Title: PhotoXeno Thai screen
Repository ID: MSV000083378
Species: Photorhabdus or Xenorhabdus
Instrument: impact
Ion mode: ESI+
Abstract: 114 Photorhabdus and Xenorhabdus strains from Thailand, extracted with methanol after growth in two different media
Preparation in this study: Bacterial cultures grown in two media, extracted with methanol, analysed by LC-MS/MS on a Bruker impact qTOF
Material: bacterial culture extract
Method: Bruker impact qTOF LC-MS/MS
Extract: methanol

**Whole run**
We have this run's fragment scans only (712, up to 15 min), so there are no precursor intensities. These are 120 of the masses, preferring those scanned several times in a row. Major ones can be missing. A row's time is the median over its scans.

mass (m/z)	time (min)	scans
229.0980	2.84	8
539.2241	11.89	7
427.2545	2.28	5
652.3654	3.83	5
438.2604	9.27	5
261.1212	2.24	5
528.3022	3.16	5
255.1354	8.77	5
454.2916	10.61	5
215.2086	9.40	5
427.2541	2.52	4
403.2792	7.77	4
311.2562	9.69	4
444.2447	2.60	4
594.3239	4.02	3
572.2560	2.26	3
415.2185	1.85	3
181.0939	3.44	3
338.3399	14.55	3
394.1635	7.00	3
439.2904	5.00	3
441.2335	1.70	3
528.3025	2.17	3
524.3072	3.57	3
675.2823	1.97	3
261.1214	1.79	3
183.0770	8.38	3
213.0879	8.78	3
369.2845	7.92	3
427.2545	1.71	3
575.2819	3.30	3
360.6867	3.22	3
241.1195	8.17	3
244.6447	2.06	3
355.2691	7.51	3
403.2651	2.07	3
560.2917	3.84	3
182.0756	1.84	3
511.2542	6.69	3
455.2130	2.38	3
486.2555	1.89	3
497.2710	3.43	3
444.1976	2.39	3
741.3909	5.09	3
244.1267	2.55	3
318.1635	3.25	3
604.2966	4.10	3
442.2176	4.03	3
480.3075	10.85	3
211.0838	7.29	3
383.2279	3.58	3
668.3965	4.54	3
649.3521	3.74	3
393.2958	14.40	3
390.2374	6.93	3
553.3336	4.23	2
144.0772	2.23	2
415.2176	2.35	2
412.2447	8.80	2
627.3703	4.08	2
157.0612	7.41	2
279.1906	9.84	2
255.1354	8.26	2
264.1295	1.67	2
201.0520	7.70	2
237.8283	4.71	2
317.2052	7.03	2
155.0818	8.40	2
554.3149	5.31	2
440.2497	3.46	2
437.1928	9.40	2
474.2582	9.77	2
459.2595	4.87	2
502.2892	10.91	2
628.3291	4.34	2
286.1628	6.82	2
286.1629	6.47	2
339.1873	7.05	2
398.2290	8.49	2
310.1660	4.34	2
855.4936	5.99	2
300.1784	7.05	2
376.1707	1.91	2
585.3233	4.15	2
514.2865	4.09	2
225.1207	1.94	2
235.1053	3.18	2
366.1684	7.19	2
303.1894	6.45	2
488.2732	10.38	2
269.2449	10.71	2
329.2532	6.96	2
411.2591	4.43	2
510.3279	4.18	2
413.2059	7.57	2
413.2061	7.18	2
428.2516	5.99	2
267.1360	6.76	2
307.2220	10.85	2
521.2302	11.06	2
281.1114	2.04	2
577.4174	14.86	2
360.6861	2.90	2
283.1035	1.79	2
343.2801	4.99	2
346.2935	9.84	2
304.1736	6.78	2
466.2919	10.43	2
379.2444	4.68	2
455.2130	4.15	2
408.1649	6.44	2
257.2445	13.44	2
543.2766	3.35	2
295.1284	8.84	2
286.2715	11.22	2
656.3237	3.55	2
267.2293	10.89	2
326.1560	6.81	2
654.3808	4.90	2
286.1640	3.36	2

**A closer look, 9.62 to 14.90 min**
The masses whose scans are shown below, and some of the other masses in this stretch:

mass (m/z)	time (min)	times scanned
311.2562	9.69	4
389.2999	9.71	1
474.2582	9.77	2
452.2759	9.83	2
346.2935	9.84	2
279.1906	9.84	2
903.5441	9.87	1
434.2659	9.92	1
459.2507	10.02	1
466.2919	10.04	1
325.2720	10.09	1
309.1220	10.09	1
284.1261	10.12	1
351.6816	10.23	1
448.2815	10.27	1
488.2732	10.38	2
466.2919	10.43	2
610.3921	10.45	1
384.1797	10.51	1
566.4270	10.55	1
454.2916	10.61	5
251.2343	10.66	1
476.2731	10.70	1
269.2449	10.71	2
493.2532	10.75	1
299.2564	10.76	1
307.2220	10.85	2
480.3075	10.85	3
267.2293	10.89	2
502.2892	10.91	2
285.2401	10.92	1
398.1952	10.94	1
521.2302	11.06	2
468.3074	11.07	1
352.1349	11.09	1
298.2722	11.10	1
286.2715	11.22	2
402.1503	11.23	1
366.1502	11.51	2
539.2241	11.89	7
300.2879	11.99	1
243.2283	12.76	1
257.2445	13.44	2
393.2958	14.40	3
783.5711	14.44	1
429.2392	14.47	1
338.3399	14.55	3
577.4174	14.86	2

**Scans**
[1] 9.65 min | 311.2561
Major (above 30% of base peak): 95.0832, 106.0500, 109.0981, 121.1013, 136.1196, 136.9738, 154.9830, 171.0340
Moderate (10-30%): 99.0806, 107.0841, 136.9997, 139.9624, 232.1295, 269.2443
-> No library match. No confident formula. Precursor loses C2H2O to 269.2443. Low-mass fragments fit 121.1013 C9H13+.

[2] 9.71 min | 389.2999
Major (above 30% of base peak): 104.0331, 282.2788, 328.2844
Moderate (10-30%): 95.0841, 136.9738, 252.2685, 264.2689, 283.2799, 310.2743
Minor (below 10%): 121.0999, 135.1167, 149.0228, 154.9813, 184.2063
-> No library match. Formula candidates: C20H41N2O5+ 0.24. Low-mass fragments fit 135.1167 C10H15+, 104.0331 C3H6NO3+.

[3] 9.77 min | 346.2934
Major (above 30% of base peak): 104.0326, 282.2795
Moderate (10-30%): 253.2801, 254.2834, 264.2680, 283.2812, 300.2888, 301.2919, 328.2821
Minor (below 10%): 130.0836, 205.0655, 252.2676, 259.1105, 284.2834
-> Tentative composition C19H40NO4+.
Annotated peaks:
328.2821 C19H38NO3+ loss of H2O
300.2888 C18H38NO2+ loss of CH2O2
282.2795 C18H36NO+ loss of CH2O2 + H2O
264.2680 C18H34N+
254.2834 C17H36N+ loss of C2H4O4
252.2676 C17H34N+ loss of C2H6O4
130.0836 C6H12NO2+
104.0326 C3H6NO3+

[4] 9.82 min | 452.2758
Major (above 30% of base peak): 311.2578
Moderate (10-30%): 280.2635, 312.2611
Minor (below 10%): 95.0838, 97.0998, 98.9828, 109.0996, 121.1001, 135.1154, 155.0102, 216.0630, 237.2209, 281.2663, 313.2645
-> Lipid: LPE 16:1 (C21H42NO7P, [M+H]+). Double-bond position and branching are not determined.
Annotated peaks:
311.2578 C19H35O3+ loss of C2H8NO4P
280.2635 C18H34NO+ loss of C3H9O6P
98.9828 H4O4P+
95.0838 C7H11+

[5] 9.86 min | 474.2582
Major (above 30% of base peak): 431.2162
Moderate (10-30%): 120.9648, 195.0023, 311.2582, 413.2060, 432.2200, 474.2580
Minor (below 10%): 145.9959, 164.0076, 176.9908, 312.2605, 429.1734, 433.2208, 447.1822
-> Comes out with scan 4, and together they fit one molecule, C21H42NO7P, as [M+H]+ there and [M+Na]+ here. Tentatively the lipid LPE 16:1 (C21H42NO7P, [M+Na]+).
Annotated peaks:
474.2580 C21H42NNaO7P+ precursor
431.2162 C19H37NaO7P+ loss of C2H5N
413.2060 C19H35NaO6P+ loss of C2H7NO
311.2582 C19H35O3+ loss of C2H7NNaO4P
145.9959 C2H6NNaO3P+

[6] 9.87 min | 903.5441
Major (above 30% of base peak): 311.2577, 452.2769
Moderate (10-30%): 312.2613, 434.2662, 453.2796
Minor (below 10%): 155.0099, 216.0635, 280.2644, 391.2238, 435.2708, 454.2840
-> Elutes with scan 4, and the two masses fit one molecule, C21H42NO7P, as [M+H]+ there and [2M+H]+ here. That would make the ion C42H85N2O14P2+.
Annotated peaks:
280.2644 C18H34NO+

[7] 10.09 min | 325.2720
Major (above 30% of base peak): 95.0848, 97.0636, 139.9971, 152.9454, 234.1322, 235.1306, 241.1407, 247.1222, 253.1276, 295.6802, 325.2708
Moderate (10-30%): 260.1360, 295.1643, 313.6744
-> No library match. No confident formula.

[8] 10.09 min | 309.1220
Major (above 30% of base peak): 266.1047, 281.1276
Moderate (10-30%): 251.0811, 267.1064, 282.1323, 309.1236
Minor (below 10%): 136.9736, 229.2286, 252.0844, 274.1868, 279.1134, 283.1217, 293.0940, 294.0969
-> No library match. Formula candidates: C18H17N2O3+ 0.47. Precursor loses CO to 281.1276.

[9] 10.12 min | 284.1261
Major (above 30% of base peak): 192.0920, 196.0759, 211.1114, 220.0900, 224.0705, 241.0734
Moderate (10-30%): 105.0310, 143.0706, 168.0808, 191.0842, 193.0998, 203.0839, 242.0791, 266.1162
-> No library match. No confident formula. Precursor loses H2O to 266.1162.

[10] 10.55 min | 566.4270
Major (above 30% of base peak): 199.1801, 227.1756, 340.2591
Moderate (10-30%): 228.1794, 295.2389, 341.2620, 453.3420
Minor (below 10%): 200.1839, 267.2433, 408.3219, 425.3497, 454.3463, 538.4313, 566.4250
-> Likely formula C30H55N5O5 ([M+H]+, ion C30H56N5O5+). Class: Carboxylic acids and derivatives.
Annotated peaks:
566.4250 C30H56N5O5+ precursor
538.4313 C29H56N5O4+ loss of CO
340.2591 C18H34N3O3+
267.2433 C16H31N2O+
199.1801 C11H23N2O+
Candidates for C30H55N5O5 [M+H]+, with the chance of each:
CC(C)CC1NC(=O)C(CC(C)C)NC(=O)C(CC(C)C)NC(=O)C(CC(C)C)NC(=O)C(CC(C)C)NC1=O: 19%
Viscumamide, CCC(C)C1NC(=O)C(CC(C)C)NC(=O)C(C(C)CC)NC(=O)C(CC(C)C)NC(=O)C(CC(C)C)NC1=O: 13%
Clavatustide C, CCC(C)C1NC(=O)C(CC(C)C)NC(=O)C(CC(C)C)NC(=O)C(CC(C)C)NC(=O)C(C(C)CC)NC1=O: 7%
Cyclo-(L-Ile-Leu-Leu-Leu-Leu), CCC(C)C1NC(=O)C(CC(C)C)NC(=O)C(CC(C)C)NC(=O)C(CC(C)C)NC(=O)C(CC(C)C)NC1=O: 7%
something else: 54%

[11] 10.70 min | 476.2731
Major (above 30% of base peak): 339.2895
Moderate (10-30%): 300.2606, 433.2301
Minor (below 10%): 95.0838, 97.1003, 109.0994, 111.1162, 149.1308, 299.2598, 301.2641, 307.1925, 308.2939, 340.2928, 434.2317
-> Tentative composition C21H44NNaO7P+.

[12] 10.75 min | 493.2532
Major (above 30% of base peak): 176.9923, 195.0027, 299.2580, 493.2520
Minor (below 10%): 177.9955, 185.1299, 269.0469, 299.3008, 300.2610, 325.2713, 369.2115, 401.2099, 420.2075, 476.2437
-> Probably LPG 15:0, C21H43O9P, as [M+Na]+. This scan alone may not settle the call.
Annotated peaks:
493.2520 C21H43NaO9P+ precursor
299.2580 C18H35O3+ loss of C3H8NaO6P

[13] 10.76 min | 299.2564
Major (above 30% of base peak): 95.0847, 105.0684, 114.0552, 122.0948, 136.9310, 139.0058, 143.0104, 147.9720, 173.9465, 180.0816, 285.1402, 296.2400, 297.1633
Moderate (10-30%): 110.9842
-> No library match. No confident formula.

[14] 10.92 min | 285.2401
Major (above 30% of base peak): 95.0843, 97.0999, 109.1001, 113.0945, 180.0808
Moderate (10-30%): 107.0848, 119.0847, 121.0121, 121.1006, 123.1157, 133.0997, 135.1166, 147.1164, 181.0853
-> Tentative composition C17H33O3+. This ion alone may not settle the call.
Annotated peaks:
147.1164 C11H15+
135.1166 C10H15+
133.0997 C10H13+
123.1157 C9H15+ loss of C8H18O3
121.1006 C9H13+
119.0847 C9H11+
113.0945 C7H13O+ loss of C10H20O2
109.1001 C8H13+ loss of C9H20O3
107.0848 C8H11+
97.0999 C7H13+ loss of C10H20O3
95.0843 C7H11+ loss of C10H22O3

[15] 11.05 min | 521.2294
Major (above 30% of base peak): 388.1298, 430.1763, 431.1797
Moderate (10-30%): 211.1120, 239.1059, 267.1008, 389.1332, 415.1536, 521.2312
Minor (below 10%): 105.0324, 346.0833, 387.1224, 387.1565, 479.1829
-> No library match. Formula candidates: C34H33O5+ 0.16.

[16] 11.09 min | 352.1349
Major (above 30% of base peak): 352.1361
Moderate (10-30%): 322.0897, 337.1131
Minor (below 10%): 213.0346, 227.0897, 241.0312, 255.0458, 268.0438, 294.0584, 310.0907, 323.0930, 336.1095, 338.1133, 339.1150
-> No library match. Formula candidates: C21H22NO2S+ 0.46; C17H22NO7+ 0.24. Precursor loses C3H6 to 310.0907.

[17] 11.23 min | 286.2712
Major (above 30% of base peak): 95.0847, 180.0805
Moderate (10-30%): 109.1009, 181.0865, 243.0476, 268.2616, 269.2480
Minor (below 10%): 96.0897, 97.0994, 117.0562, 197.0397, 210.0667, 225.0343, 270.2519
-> Tentative composition C17H36NO2+. Some main peaks are unassigned, so the spectrum may be mixed.

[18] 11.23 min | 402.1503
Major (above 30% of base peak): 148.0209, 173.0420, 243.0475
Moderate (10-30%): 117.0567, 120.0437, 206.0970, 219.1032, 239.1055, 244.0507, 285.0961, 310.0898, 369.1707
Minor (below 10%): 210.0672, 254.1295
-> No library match. Formula candidates: C25H24NO2S+ 0.27.

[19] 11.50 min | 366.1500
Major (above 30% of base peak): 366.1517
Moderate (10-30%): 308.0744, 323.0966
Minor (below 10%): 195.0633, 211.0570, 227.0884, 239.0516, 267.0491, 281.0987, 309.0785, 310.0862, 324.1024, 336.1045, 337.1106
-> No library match. Formula candidates: C16H25NNaO7+ 0.11. Precursor loses C4H8 to 310.0862.

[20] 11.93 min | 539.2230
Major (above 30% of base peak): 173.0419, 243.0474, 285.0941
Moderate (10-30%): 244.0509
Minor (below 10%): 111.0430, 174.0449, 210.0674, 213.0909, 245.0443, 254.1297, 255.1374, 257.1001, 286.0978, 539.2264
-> Tentative composition C34H35O4S+.
Annotated peaks:
539.2264 C34H35O4S+ precursor
285.0941 C17H17O2S+
243.0474 C14H11O2S+
173.0419 C11H9S+
111.0430 C6H7O2+

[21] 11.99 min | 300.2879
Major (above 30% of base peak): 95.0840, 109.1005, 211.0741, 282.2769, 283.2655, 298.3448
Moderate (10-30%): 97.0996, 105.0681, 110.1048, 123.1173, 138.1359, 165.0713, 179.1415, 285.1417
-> Ion formula C18H38NO2+; adduct and structure open.

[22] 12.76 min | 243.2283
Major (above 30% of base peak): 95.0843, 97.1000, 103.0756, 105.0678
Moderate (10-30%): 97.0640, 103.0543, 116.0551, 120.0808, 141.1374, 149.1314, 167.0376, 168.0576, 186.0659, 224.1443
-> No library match. Formula candidates: C15H31O2+ 0.26. Low-mass fragments fit 97.1000 C7H13+.

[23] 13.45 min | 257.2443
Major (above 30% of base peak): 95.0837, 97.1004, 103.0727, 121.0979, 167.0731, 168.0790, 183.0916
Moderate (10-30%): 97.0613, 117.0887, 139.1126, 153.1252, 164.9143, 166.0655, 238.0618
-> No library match. No confident formula. Low-mass fragments fit 97.1004 C7H13+.

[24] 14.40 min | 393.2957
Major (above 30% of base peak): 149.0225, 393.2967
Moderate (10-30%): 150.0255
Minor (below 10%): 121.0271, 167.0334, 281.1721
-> Likely formula C22H42O4 ([M+Na]+, ion C22H42NaO4+).

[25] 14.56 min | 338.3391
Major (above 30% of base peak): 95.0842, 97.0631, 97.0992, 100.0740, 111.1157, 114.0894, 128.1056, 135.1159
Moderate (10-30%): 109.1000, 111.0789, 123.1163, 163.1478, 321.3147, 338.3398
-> Likely formula C22H43NO ([M+H]+, ion C22H44NO+). Class: Fatty Acyls.
Annotated peaks:
338.3398 C22H44NO+ precursor
321.3147 C22H41O+ loss of NH3
163.1478 C12H19+
135.1159 C10H15+
128.1056 C7H14NO+
123.1163 C9H15+
114.0894 C6H12NO+
111.1157 C8H15+
111.0789 C7H11O+
109.1000 C8H13+
100.0740 C5H10NO+
97.0992 C7H13+
97.0631 C6H9O+
95.0842 C7H11+

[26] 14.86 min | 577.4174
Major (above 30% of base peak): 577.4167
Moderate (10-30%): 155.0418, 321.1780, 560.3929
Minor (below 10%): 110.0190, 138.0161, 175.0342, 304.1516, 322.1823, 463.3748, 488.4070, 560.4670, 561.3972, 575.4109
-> Likely formula C31H58N2O6 ([M+Na]+, ion C31H58N2NaO6+).
Annotated peaks:
577.4167 C31H58N2NaO6+ precursor
560.3929 C31H55NNaO6+ loss of NH3
321.1780 C15H26N2NaO4+
155.0418 C4H8N2NaO3+
110.0190 C3H5NNaO2+

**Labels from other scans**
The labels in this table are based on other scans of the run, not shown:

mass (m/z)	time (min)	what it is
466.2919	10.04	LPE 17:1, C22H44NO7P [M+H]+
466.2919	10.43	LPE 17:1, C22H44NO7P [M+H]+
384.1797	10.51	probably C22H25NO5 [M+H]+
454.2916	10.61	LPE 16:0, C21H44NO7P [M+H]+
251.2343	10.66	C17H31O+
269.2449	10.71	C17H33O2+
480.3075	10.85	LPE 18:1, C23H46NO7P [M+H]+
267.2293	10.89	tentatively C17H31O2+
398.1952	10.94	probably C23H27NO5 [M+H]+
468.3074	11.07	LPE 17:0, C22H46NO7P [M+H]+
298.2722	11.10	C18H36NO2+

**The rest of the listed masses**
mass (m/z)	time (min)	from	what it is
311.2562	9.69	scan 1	unknown
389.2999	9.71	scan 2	unknown
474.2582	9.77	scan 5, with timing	probably [M+Na]+ of the molecule that gives 452.2759 (LPE 16:1)
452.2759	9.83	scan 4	LPE 16:1, C21H42NO7P [M+H]+
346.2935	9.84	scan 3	tentatively C19H40NO4+
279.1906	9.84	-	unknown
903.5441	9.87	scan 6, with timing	probably [2M+H]+ of the molecule that gives 452.2759 (LPE 16:1)
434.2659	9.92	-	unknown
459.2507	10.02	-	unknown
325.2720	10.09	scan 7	unknown
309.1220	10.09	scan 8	unknown
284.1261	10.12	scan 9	unknown
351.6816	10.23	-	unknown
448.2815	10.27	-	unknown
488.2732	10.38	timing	probably [M+Na]+ of the molecule that gives 466.2919 (LPE 17:1)
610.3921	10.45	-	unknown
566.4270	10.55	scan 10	probably C30H55N5O5 [M+H]+
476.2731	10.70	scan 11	tentatively C21H44NNaO7P+
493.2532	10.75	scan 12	likely LPG 15:0, C21H43O9P [M+Na]+
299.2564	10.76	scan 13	unknown
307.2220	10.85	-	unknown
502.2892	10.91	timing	probably [M+Na]+ of the molecule that gives 480.3075 (LPE 18:1)
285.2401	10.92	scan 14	tentatively C17H33O3+
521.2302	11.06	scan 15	unknown
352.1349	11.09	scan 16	unknown
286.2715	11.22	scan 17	tentatively C17H36NO2+ (the spectrum may be mixed)
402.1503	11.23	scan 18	unknown
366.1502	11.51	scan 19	unknown
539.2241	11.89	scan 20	tentatively C34H35O4S+
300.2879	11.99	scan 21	probably C18H38NO2+
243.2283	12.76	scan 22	unknown
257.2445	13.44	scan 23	unknown
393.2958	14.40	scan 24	probably C22H42O4 [M+Na]+
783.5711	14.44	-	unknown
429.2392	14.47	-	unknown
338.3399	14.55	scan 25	probably C22H43NO [M+H]+
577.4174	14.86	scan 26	probably C31H58N2O6 [M+Na]+

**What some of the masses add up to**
- At 9.83 min, 3 masses probably come from one molecule, LPE 16:1 (C21H42NO7P): 452.2759 [M+H]+, 474.2582 [M+Na]+ and 903.5441 [2M+H]+.
- At 10.43 min, 2 masses probably come from one molecule, LPE 17:1 (C22H44NO7P): 466.2919 [M+H]+ and 488.2732 [M+Na]+.
- At 10.85 min, 2 masses probably come from one molecule, LPE 18:1 (C23H46NO7P): 480.3075 [M+H]+ and 502.2892 [M+Na]+.